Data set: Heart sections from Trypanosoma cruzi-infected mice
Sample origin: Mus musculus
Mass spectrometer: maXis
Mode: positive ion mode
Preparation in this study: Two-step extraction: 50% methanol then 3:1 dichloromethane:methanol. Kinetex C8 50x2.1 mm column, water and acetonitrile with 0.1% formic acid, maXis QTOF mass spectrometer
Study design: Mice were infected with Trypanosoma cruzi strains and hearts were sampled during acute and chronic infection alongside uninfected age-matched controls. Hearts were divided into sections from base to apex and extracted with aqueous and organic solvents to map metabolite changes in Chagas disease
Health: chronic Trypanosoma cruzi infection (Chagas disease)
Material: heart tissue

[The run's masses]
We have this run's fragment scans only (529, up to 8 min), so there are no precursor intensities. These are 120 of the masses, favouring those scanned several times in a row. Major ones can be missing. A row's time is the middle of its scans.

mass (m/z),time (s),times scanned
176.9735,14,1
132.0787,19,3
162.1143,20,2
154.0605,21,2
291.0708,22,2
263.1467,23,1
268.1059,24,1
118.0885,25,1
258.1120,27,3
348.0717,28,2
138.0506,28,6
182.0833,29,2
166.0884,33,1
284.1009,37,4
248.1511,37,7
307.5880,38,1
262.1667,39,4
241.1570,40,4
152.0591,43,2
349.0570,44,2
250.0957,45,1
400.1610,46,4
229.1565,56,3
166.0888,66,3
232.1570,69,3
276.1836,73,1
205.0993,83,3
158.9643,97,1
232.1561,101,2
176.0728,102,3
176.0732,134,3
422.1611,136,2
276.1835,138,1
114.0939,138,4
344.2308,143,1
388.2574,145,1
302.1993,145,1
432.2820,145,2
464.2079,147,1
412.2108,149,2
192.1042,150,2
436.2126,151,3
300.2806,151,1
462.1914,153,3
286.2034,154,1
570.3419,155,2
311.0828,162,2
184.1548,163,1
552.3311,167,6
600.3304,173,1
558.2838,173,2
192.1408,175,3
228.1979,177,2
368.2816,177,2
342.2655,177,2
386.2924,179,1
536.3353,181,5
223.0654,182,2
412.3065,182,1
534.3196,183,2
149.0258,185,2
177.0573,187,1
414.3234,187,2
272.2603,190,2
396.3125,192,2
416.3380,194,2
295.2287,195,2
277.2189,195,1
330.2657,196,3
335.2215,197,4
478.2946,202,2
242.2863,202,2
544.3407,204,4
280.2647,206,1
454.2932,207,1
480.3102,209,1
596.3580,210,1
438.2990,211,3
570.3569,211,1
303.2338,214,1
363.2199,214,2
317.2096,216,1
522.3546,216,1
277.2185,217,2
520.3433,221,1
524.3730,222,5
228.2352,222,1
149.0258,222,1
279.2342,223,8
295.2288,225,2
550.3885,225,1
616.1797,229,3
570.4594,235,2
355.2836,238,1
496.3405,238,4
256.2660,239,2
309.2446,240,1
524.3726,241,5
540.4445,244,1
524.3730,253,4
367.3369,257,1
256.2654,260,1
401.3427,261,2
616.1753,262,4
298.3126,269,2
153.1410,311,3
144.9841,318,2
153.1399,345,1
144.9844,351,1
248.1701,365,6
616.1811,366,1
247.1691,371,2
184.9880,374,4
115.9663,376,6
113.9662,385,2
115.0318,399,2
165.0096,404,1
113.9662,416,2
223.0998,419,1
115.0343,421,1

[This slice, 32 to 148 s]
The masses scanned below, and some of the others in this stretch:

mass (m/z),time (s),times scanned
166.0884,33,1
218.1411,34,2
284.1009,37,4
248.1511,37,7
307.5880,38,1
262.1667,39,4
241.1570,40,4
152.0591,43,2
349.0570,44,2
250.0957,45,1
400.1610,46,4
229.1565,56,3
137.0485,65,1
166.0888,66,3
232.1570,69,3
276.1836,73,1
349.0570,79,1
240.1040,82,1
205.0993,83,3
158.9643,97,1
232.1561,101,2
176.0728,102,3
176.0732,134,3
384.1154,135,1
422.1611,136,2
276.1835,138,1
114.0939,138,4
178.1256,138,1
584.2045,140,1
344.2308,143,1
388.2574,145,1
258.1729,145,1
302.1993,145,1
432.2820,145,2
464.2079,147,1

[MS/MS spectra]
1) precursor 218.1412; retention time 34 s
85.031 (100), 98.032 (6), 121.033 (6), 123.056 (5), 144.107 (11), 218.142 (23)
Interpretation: The ion is C10H20NO4+. This scan alone may not settle the call. Much of the strong signal is not assigned to this ion.

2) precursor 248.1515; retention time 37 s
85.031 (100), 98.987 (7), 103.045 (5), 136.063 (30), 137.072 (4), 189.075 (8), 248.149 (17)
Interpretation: The ion is C11H22NO5+. This scan alone may not settle the call. Much of the strong signal is not assigned to this ion.

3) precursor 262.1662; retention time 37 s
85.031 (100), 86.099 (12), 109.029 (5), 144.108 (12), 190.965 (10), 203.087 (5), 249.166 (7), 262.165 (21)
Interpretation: Best ion formula, uncertain: C12H24NO5+. This scan alone may not settle the call. Much of the strong signal is not assigned to this ion.

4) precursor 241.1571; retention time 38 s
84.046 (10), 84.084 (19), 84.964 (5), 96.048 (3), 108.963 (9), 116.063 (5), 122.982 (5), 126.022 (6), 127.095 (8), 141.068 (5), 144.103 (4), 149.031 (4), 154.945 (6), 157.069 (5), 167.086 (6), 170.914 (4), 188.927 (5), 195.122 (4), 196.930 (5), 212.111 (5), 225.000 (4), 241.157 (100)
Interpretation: Best ion formula, uncertain: C12H21N2O3+. This scan alone may not settle the call.

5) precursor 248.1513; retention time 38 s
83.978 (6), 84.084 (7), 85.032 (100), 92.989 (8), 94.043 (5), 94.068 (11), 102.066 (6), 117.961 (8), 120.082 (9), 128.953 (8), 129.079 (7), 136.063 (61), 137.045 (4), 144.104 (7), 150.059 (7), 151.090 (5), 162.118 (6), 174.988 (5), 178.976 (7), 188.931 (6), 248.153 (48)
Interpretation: The ion is C11H22NO5+. This scan alone may not settle the call. Much of the strong signal is not assigned to this ion.

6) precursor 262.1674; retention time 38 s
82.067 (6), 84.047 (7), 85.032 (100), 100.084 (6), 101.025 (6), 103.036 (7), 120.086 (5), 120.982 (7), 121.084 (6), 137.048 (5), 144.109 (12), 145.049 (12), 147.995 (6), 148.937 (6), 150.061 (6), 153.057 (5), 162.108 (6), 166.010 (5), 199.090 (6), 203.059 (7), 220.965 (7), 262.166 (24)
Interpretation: Best ion formula, uncertain: C12H24NO5+. This scan alone may not settle the call. Much of the strong signal is not assigned to this ion.

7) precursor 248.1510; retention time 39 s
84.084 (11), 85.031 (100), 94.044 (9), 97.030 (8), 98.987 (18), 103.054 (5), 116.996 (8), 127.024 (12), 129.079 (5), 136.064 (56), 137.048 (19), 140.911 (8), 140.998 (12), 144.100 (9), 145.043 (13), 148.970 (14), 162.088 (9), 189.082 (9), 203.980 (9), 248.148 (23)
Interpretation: Best ion formula, uncertain: C11H22NO5+. This scan alone may not settle the call. Much of the strong signal is not assigned to this ion.

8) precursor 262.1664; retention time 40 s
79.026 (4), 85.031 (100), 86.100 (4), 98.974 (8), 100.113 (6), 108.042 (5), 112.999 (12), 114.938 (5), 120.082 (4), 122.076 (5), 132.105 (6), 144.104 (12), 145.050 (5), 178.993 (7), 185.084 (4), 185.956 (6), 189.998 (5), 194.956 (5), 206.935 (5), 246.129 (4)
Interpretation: Best ion formula, uncertain: C12H24NO5+. This scan alone may not settle the call. Much of the strong signal is not assigned to this ion.

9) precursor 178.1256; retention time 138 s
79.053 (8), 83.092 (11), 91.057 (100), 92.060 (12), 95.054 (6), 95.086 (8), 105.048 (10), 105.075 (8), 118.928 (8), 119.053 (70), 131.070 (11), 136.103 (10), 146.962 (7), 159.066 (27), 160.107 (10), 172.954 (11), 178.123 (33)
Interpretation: Mass differences fit C3H9N to 119.053. Tentative formulas, best first: C8H20NOS+, score 0.20.

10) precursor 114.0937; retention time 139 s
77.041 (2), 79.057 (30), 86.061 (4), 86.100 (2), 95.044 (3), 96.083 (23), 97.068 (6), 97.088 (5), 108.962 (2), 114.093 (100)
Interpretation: Mass differences fit NH3 to 97.068, H2O to 96.083, H2O + NH3 to 79.057. Small ions: 86.061 C4H8NO+.

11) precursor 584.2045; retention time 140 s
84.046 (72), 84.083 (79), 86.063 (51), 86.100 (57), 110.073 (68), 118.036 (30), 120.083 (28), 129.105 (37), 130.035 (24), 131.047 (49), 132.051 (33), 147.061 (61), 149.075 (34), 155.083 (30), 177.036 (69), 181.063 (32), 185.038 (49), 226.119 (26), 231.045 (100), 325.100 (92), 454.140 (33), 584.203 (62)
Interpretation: C21H38N5O10S2+; most likely C21H37N5O10S2 as [M+H]+. No structure assigned. This scan alone may not settle the call. Confidence 0.81.
Chance of each structure for C21H37N5O10S2 [M+H]+:
- CC(C)(CO)C(O)C(=O)NCCC(=O)NCCSSCC(NC(=O)CCC(N)C(=O)O)C(=O)NCC(=O)O (in silico), p=16%
- not listed, p=84%
Peaks:
- 584.203 C21H38N5O10S2+ precursor
- 226.119 C10H16N3O3+
- 155.083 C7H11N2O2+
- 149.075 C5H13N2OS+
- 131.047 C4H7N2O3+
- 120.083 C5H14NS+

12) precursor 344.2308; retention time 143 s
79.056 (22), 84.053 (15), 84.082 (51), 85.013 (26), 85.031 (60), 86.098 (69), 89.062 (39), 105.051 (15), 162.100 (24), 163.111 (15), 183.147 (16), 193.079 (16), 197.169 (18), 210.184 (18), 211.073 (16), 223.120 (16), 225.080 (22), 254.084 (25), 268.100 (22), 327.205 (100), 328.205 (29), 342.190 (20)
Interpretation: Best ion formula, uncertain: C14H34NO8+. This scan alone may not settle the call. Much of the strong signal is not assigned to this ion.

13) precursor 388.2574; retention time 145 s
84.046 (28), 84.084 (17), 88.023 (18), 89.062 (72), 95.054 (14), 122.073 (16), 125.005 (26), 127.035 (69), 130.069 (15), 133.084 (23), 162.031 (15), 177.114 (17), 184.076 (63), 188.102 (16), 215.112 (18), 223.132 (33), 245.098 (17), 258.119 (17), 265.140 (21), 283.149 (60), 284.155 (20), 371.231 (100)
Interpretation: Mass differences fit NH3 to 371.231.

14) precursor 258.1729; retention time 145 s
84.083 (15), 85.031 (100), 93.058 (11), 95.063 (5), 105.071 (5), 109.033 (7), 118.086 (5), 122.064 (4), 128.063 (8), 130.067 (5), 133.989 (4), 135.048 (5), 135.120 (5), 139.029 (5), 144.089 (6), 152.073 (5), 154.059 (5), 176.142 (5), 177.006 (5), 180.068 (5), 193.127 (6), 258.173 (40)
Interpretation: Best ion formula, uncertain: C13H24NO4+. This scan alone may not settle the call. Much of the strong signal is not assigned to this ion.

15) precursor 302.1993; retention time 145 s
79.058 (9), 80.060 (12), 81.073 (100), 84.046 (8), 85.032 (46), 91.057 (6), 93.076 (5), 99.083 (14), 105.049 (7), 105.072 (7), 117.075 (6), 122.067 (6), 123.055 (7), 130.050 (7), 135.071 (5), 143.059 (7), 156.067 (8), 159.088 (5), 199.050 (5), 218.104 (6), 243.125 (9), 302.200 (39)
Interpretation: Best ion formula, uncertain: C15H28NO5+. This scan alone may not settle the call. Much of the strong signal is not assigned to this ion.

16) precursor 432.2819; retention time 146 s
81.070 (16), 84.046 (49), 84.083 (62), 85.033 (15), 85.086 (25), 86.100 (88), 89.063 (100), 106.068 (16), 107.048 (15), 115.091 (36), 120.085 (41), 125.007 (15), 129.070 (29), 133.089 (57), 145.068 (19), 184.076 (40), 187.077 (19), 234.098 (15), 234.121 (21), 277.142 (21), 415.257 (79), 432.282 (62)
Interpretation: Mass differences fit NH3 to 415.257. Small ions: 129.070 C10H9+.

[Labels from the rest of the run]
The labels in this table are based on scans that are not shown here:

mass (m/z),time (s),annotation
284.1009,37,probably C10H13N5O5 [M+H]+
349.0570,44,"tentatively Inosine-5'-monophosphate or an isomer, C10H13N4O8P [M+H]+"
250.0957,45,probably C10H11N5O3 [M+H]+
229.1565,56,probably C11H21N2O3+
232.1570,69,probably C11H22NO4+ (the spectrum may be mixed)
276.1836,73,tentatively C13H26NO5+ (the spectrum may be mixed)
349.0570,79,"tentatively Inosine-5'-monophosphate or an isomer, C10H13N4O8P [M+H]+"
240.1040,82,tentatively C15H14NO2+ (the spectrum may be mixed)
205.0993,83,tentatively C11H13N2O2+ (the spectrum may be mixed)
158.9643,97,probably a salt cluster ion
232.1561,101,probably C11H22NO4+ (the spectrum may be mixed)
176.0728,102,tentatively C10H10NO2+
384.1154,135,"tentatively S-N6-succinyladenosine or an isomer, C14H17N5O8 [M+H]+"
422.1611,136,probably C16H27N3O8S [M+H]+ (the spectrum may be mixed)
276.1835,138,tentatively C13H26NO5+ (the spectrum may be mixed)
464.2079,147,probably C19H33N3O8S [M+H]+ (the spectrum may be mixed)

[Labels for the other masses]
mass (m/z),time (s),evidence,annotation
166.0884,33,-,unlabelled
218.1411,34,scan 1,probably C10H20NO4+ (the spectrum may be mixed)
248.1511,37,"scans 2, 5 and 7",probably C11H22NO5+ (the spectrum may be mixed)
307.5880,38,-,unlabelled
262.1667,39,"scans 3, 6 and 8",tentatively C12H24NO5+ (the spectrum may be mixed)
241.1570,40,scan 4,tentatively C12H21N2O3+
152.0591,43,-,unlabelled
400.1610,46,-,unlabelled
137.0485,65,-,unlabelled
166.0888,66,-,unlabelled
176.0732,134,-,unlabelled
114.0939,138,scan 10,unlabelled
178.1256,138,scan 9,unlabelled
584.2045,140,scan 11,probably C21H37N5O10S2 [M+H]+
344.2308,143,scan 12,"tentatively C14H34NO8+ (the spectrum may be mixed), in a PEG-type series, so probably a contaminant"
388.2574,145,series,"probably an ethoxylated polymer, in a series with steps of C2H4O"
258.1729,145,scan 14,tentatively C13H24NO4+ (the spectrum may be mixed)
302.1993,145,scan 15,tentatively C15H28NO5+ (the spectrum may be mixed)
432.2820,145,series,"probably an ethoxylated polymer, in a series with steps of C2H4O"